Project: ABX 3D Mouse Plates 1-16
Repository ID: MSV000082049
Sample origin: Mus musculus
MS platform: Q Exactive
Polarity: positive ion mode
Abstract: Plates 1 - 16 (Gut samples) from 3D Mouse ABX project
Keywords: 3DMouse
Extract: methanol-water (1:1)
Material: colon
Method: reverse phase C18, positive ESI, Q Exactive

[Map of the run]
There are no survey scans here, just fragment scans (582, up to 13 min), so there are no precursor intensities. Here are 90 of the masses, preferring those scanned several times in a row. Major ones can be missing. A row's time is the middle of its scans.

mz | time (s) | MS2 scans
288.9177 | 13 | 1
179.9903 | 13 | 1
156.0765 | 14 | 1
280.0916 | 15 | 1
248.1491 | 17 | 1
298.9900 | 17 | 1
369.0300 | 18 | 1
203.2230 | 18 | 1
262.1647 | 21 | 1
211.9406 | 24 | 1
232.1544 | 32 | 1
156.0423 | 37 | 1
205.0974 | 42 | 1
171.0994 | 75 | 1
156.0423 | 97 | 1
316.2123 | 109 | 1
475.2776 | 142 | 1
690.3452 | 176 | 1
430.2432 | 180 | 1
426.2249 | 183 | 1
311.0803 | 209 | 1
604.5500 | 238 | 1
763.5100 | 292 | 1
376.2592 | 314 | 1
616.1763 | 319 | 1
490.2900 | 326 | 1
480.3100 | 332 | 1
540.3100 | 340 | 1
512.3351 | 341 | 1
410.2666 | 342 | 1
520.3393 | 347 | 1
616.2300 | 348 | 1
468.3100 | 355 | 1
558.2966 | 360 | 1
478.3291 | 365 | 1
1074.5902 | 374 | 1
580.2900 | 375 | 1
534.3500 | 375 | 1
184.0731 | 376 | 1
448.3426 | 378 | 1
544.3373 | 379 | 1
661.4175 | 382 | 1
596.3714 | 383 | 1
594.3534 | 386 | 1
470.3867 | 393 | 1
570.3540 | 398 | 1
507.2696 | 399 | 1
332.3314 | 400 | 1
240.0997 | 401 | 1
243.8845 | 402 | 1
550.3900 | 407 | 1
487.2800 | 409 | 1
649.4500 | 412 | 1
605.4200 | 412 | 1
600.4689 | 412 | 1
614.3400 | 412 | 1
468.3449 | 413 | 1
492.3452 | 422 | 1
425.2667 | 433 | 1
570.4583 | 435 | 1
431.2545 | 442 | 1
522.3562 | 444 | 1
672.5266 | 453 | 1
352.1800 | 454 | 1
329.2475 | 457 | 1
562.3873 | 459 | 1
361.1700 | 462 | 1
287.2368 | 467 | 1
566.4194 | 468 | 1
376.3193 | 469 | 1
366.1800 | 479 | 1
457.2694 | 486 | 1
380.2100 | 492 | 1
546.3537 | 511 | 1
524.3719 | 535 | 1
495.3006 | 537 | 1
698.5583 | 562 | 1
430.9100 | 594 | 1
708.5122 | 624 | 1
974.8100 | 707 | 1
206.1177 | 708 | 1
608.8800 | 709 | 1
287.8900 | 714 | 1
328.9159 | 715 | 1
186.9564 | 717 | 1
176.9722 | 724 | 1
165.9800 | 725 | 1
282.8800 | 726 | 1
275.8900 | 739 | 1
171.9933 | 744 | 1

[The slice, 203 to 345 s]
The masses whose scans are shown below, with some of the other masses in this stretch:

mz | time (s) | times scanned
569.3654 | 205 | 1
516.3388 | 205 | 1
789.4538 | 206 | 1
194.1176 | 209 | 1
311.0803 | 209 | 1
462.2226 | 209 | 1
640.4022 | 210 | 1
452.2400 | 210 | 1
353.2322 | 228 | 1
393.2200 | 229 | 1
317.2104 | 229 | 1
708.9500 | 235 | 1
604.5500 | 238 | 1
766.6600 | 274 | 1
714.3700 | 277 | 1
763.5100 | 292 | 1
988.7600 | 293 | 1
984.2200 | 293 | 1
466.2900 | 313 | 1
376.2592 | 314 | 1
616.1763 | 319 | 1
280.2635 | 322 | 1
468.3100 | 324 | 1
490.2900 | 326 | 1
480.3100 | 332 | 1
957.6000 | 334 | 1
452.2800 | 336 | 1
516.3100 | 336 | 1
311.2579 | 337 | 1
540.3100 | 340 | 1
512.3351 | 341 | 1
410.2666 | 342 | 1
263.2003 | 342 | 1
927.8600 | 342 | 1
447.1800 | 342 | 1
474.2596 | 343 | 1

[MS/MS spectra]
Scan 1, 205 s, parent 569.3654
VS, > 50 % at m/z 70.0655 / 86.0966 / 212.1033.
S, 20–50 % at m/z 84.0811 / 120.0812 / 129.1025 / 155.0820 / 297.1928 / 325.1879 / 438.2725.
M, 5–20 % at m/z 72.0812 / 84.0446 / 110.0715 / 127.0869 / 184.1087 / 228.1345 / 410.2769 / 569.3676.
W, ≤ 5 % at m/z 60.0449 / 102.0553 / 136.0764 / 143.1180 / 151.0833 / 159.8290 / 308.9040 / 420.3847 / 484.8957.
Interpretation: Likely formula C27H48N6O7 ([M+H]+, ion C27H49N6O7+). Likely class: Polypeptides.
Peak assignments:
- m/z 569.3676 precursor
- m/z 438.2725 C21H36N5O5+
- m/z 410.2769 C20H36N5O4+
- m/z 325.1879 C15H25N4O4+
- m/z 297.1928 C14H25N4O3+
- m/z 228.1345 C10H18N3O3+
- m/z 212.1033 C9H14N3O3+
- m/z 184.1087 C8H14N3O2+
- m/z 155.0820 C7H11N2O2+
- m/z 143.1180 C7H15N2O+
- m/z 136.0764 C8H10NO+
- m/z 129.1025 C6H13N2O+
- m/z 127.0869 C6H11N2O+
- m/z 120.0812 C8H10N+
- m/z 110.0715 C5H8N3+
- m/z 102.0553 C4H8NO2+
- m/z 86.0966 C5H12N+
- m/z 84.0811 C5H10N+
- m/z 84.0446 C4H6NO+
- m/z 72.0812 C4H10N+
- m/z 70.0655 C4H8N+
- m/z 60.0449 C2H6NO+

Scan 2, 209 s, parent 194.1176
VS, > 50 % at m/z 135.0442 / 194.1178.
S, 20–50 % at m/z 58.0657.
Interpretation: [M]+ of C11H16NO2; best candidate, uncertain: (4-carboxyphenyl)methyl-trimethylazanium, C[N+](C)(C)Cc1ccc(C(=O)O)cc1.
Ranked candidates for C11H16NO2 [M]+:
- 58% (4-carboxyphenyl)methyl-trimethylazanium, C[N+](C)(C)Cc1ccc(C(=O)O)cc1
- 6% (3-carboxyphenyl)methyl-trimethylazanium, C[N+](C)(C)Cc1cccc(C(=O)O)c1
- 36% not listed
Peak assignments:
- m/z 194.1178 precursor
- m/z 135.0442 C8H7O2+ loss of C3H9N
- m/z 58.0657 C3H8N+

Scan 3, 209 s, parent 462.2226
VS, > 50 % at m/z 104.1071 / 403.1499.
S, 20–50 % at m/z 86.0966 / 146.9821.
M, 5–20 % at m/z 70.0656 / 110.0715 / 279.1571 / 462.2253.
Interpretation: Likely the lipid PC 11:0 (C19H38NO8P, [M+Na]+).
Peak assignments:
- m/z 462.2253 precursor
- m/z 403.1499 C16H29NaO8P+ loss of C3H9N
- m/z 279.1571 C14H24NaO4+
- m/z 146.9821 C2H5NaO4P+
- m/z 104.1071 C5H14NO+
- m/z 86.0966 C5H12N+
- m/z 70.0656 C4H8N+

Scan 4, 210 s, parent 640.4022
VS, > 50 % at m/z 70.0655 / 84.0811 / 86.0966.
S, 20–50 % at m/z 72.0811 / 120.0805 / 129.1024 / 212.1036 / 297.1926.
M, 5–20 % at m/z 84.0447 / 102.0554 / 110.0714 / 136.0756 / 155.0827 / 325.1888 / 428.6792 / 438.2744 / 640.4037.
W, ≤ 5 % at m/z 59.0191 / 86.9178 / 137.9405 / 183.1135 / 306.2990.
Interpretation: Ion formula probably C30H54N7O8+. This scan alone may not settle the call.
Peak assignments:
- m/z 640.4037 precursor
- m/z 306.2990 C13H36N7O+
- m/z 212.1036 C9H14N3O3+
- m/z 183.1135 C9H15N2O2+
- m/z 155.0827 C7H11N2O2+
- m/z 136.0756 C8H10NO+
- m/z 129.1024 C6H13N2O+
- m/z 120.0805 C8H10N+
- m/z 110.0714 C5H8N3+
- m/z 102.0554 C4H8NO2+
- m/z 86.0966 C5H12N+
- m/z 84.0811 C5H10N+
- m/z 84.0447 C4H6NO+
- m/z 72.0811 C4H10N+
- m/z 70.0655 C4H8N+

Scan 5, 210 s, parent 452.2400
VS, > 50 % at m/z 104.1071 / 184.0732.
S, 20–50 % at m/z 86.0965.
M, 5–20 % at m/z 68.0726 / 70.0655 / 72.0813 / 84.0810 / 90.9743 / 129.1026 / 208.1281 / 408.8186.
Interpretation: Ion formula probably C20H39NO8P+.
Peak assignments:
- m/z 184.0732 C5H15NO4P+
- m/z 104.1071 C5H14NO+
- m/z 86.0965 C5H12N+
- m/z 84.0810 C5H10N+
- m/z 72.0813 C4H10N+
- m/z 70.0655 C4H8N+

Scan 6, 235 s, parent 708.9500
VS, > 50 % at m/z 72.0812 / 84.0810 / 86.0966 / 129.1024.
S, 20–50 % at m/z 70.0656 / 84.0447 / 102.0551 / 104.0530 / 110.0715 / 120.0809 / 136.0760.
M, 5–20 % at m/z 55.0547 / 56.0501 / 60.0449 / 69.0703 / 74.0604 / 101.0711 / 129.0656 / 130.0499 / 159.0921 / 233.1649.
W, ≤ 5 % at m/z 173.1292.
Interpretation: By mass alone: 159.0921 C10H11N2+, 136.0760 C8H10NO+, 130.0499 C5H8NO3+, 129.1024 C6H13N2O+, 129.0656 C5H9N2O2+, 120.0809 C8H10N+, 110.0715 C5H8N3+, 102.0551 C4H8NO2+, 101.0711 C4H9N2O+, 86.0966 C5H12N+, 84.0810 C5H10N+, 84.0447 C4H6NO+, 74.0604 C3H8NO+, 72.0812 C4H10N+, 70.0656 C4H8N+, 69.0703 C5H9+, 60.0449 C2H6NO+, 56.0501 C3H6N+, 55.0547 C4H7+. Often a marker: 136.0760 (tyrosine immonium), 120.0809 (phenylalanine immonium), 110.0715 (histidine immonium); isomers are possible.

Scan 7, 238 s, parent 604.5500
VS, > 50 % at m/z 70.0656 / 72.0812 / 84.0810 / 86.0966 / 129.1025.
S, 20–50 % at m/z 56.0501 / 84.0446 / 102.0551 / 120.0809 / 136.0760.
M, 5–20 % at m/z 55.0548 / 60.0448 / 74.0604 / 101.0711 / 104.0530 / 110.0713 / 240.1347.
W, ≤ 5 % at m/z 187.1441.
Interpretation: By mass alone: 136.0760 C8H10NO+, 129.1025 C6H13N2O+, 120.0809 C8H10N+, 110.0713 C5H8N3+, 102.0551 C4H8NO2+, 101.0711 C4H9N2O+, 86.0966 C5H12N+, 84.0810 C5H10N+, 84.0446 C4H6NO+, 74.0604 C3H8NO+, 72.0812 C4H10N+, 70.0656 C4H8N+, 60.0448 C2H6NO+, 56.0501 C3H6N+, 55.0548 C4H7+. Often a marker: 136.0760 (tyrosine immonium), 120.0809 (phenylalanine immonium), 110.0713 (histidine immonium); isomers are possible. Formula candidates: C35H74NO6+, score 0.36.

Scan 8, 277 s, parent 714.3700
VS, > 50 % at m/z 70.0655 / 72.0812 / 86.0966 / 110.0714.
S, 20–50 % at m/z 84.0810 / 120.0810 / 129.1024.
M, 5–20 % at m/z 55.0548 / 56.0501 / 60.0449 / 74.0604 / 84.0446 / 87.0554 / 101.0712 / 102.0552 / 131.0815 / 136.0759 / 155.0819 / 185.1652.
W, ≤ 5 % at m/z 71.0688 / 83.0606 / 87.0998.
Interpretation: By mass alone: 155.0819 C7H11N2O2+, 136.0759 C8H10NO+, 131.0815 C5H11N2O2+, 129.1024 C6H13N2O+, 120.0810 C8H10N+, 110.0714 C5H8N3+, 102.0552 C4H8NO2+, 101.0712 C4H9N2O+, 87.0554 C3H7N2O+, 86.0966 C5H12N+, 84.0810 C5H10N+, 84.0446 C4H6NO+, 74.0604 C3H8NO+, 72.0812 C4H10N+, 70.0655 C4H8N+, 60.0449 C2H6NO+, 56.0501 C3H6N+, 55.0548 C4H7+. Often a marker: 120.0810 (phenylalanine immonium), 110.0714 (histidine immonium), 86.0966 (leucine or isoleucine immonium); isomers are possible.

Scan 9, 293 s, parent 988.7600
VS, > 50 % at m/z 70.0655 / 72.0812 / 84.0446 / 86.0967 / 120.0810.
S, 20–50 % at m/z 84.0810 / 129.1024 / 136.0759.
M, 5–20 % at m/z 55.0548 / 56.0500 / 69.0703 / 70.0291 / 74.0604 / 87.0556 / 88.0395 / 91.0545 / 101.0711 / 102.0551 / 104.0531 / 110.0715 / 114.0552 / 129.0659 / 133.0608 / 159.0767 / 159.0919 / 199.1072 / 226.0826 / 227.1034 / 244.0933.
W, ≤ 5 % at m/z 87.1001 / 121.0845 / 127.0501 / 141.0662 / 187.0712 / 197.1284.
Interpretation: By mass alone: 159.0919 C10H11N2+, 159.0767 C6H11N2O3+, 136.0759 C8H10NO+, 129.1024 C6H13N2O+, 129.0659 C5H9N2O2+, 120.0810 C8H10N+, 114.0552 C5H8NO2+, 110.0715 C5H8N3+, 102.0551 C4H8NO2+, 101.0711 C4H9N2O+, 91.0545 C7H7+, 88.0395 C3H6NO2+, 87.0556 C3H7N2O+, 86.0967 C5H12N+, 84.0810 C5H10N+, 84.0446 C4H6NO+, 74.0604 C3H8NO+, 72.0812 C4H10N+, 70.0655 C4H8N+, 70.0291 C3H4NO+, 69.0703 C5H9+, 56.0500 C3H6N+, 55.0548 C4H7+. Often a marker: 136.0759 (tyrosine immonium), 120.0810 (phenylalanine immonium), 110.0715 (histidine immonium); isomers are possible.

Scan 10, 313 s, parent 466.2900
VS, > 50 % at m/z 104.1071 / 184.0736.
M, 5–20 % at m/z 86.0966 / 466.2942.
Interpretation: Likely formula C22H44NO7P ([M+H]+, ion C22H45NO7P+). Likely class: Glycerophospholipids.
Peak assignments:
- m/z 466.2942 precursor
- m/z 184.0736 C5H15NO4P+
- m/z 104.1071 C5H14NO+
- m/z 86.0966 C5H12N+

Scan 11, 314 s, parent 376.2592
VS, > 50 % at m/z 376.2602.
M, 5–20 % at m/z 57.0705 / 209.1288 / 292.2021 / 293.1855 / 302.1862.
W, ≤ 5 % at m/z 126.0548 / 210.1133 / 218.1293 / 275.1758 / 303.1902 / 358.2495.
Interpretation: Likely CC(C)(C)C(=O)Nc1cc(NC(=O)C(C)(C)C)cc(NC(=O)C(C)(C)C)c1 (C21H33N3O3, [M+H]+). Likely class: Benzene and substituted derivatives.
Ranked candidates for C21H33N3O3 [M+H]+:
- 76% CC(C)(C)C(=O)Nc1cc(NC(=O)C(C)(C)C)cc(NC(=O)C(C)(C)C)c1
- 24% not listed
Peak assignments:
- m/z 376.2602 precursor
- m/z 358.2495 C21H32N3O2+ loss of H2O
- m/z 302.1862 C17H24N3O2+ loss of C4H10O
- m/z 293.1855 C16H25N2O3+ loss of C5H9N
- m/z 292.2021 C16H26N3O2+ from *Nc1cc(NC(=O)C(C)(C)C)cc(NC(=O)C(C)(C)C)c1
- m/z 275.1758 C16H23N2O2+ from *c1cc(NC(=O)C(C)(C)C)cc(NC(=O)C(C)(C)C)c1
- m/z 218.1293 C12H16N3O+
- m/z 210.1133 C11H16NO3+
- m/z 209.1288 C11H17N2O2+
- m/z 126.0548 C6H8NO2+
- m/z 57.0705 C4H9+ from *C(C)(C)C

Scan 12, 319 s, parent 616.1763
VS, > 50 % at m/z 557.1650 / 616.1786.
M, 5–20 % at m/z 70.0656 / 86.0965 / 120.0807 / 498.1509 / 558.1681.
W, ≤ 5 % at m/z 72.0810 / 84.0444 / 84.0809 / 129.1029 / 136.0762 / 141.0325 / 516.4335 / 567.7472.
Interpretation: By mass alone: 136.0762 C8H10NO+, 129.1029 C6H13N2O+, 120.0807 C8H10N+, 86.0965 C5H12N+, 84.0809 C5H10N+, 84.0444 C4H6NO+, 72.0810 C4H10N+, 70.0656 C4H8N+. Often a marker: 120.0807 (phenylalanine immonium), 70.0656 (proline immonium); isomers are possible.

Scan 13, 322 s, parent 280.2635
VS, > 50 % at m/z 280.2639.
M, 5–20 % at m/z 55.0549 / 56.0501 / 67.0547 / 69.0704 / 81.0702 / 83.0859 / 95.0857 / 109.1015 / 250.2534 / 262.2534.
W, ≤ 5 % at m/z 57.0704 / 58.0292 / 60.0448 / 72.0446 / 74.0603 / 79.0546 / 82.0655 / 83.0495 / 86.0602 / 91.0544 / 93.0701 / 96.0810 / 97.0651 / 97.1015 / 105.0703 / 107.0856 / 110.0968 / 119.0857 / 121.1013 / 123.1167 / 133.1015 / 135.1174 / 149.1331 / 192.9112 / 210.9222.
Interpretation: A weak lead: SPB 18:2;O2, C18H35NO2, [M+H-H2O]+.
Peak assignments:
- m/z 280.2639 precursor
- m/z 262.2534 C18H32N+ loss of H2O
- m/z 250.2534 C17H32N+ loss of CH2O
- m/z 149.1331 C11H17+
- m/z 135.1174 C10H15+
- m/z 133.1015 C10H13+
- m/z 123.1167 C9H15+
- m/z 121.1013 C9H13+
- m/z 119.0857 C9H11+
- m/z 110.0968 C7H12N+
- m/z 109.1015 C8H13+
- m/z 107.0856 C8H11+
- m/z 105.0703 C8H9+
- m/z 97.1015 C7H13+
- m/z 97.0651 C6H9O+
- m/z 96.0810 C6H10N+
- m/z 95.0857 C7H11+
- m/z 93.0701 C7H9+
- m/z 91.0544 C7H7+
- m/z 86.0602 C4H8NO+
- m/z 83.0859 C6H11+
- m/z 83.0495 C5H7O+
- m/z 82.0655 C5H8N+
- m/z 81.0702 C6H9+
- m/z 79.0546 C6H7+
- m/z 74.0603 C3H8NO+
- m/z 72.0446 C3H6NO+
- m/z 69.0704 C5H9+
- m/z 67.0547 C5H7+
- m/z 60.0448 C2H6NO+
- m/z 58.0292 C2H4NO+
- m/z 57.0704 C4H9+
- m/z 56.0501 C3H6N+
- m/z 55.0549 C4H7+

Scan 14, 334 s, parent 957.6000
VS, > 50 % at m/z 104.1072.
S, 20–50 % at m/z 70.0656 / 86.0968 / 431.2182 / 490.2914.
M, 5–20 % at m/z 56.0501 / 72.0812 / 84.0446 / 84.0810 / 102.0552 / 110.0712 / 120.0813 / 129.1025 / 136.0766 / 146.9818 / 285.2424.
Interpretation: By mass alone: 136.0766 C8H10NO+, 129.1025 C6H13N2O+, 120.0813 C8H10N+, 110.0712 C5H8N3+, 104.1072 C5H14NO+, 102.0552 C4H8NO2+, 86.0968 C5H12N+, 84.0810 C5H10N+, 84.0446 C4H6NO+, 72.0812 C4H10N+, 70.0656 C4H8N+, 56.0501 C3H6N+. Often a marker: 120.0813 (phenylalanine immonium), 104.1072 (choline), 86.0968 (leucine or isoleucine immonium); isomers are possible.

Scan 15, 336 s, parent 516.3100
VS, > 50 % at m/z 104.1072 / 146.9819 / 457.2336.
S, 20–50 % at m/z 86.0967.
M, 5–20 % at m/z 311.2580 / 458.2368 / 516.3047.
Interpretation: Ion formula probably C26H47NO7P+. This scan alone may not settle the call.
Peak assignments:
- m/z 516.3047 precursor
- m/z 457.2336 C23H38O7P+ loss of C3H9N
- m/z 311.2580 C19H35O3+
- m/z 104.1072 C5H14NO+
- m/z 86.0967 C5H12N+

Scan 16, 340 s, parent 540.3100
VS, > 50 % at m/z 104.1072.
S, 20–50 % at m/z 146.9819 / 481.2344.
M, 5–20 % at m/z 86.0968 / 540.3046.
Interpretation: By mass alone: 104.1072 C5H14NO+, 86.0968 C5H12N+. Often a marker: 104.1072 (choline), 86.0968 (leucine or isoleucine immonium); isomers are possible.

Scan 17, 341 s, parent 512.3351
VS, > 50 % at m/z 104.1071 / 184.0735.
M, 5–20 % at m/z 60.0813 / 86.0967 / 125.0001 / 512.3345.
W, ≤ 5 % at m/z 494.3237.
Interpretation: A weak lead: LPC 16:0;O, C24H50NO8P, [M+H]+.
Peak assignments:
- m/z 512.3345 precursor
- m/z 494.3237 C24H49NO7P+ loss of H2O
- m/z 184.0735 C5H15NO4P+
- m/z 125.0001 C2H6O4P+
- m/z 104.1071 C5H14NO+
- m/z 86.0967 C5H12N+
- m/z 60.0813 C3H10N+

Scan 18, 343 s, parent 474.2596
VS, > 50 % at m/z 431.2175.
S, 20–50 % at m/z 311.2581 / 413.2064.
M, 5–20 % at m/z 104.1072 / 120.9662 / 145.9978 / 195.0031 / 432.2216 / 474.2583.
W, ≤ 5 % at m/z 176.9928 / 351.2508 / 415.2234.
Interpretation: A weak lead: LPE 16:1, C21H42NO7P, [M+Na]+.
Peak assignments:
- m/z 474.2583 precursor
- m/z 431.2175 C19H37NaO7P+ loss of C2H5N
- m/z 413.2064 C19H35NaO6P+ loss of C2H7NO
- m/z 351.2508 C19H36NaO4+
- m/z 311.2581 C19H35O3+
- m/z 195.0031 C3H9NaO6P+
- m/z 176.9928 C3H7NaO5P+
- m/z 145.9978 C2H6NNaO3P+
- m/z 104.1072 C5H14NO+

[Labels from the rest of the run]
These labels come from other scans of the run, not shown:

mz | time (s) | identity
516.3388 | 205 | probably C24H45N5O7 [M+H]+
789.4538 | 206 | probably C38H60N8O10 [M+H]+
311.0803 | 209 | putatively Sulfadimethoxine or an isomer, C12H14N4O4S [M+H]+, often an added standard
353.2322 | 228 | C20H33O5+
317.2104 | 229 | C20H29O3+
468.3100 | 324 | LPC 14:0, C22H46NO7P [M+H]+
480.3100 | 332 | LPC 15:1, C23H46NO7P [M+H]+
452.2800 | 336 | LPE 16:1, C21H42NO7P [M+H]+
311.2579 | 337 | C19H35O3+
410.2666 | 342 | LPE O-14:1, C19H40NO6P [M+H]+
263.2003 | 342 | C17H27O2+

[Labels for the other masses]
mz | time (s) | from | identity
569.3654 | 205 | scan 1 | probably C27H48N6O7 [M+H]+
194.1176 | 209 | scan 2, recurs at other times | tentatively (4-carboxyphenyl)methyl-trimethylazanium, C11H16NO2 [M]+, usually a lab contaminant (perhaps background, or a peak's tail)
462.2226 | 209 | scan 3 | likely PC 11:0, C19H38NO8P [M+Na]+
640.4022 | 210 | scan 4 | tentatively C30H54N7O8+
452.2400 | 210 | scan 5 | tentatively C20H39NO8P+
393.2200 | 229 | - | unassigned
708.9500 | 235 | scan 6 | unassigned
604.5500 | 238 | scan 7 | unassigned
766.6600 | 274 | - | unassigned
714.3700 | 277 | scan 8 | unassigned
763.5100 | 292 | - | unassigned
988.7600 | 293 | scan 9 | unassigned
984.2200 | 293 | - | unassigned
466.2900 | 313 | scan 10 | probably C22H44NO7P [M+H]+
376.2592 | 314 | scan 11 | likely CC(C)(C)C(=O)Nc1cc(NC(=O)C(C)(C)C)cc(NC(=O)C(C)(C)C)c1, C21H33N3O3 [M+H]+, usually a lab contaminant
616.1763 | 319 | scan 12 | unassigned
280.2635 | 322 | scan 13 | tentatively SPB 18:2;O2, C18H35NO2 [M+H-H2O]+
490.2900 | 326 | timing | probably [M+Na]+ of the molecule that gives 468.3100 (LPC 14:0)
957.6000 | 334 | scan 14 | unassigned
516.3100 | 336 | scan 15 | tentatively C26H47NO7P+
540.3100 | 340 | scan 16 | unassigned
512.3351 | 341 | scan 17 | tentatively LPC 16:0;O, C24H50NO8P [M+H]+
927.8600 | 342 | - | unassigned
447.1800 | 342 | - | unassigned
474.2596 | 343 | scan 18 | tentatively LPE 16:1, C21H42NO7P [M+Na]+

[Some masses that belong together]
- At 324 s, 2 masses probably come from one molecule, LPC 14:0 (C22H46NO7P): 468.3100 [M+H]+ and 490.2900 [M+Na]+.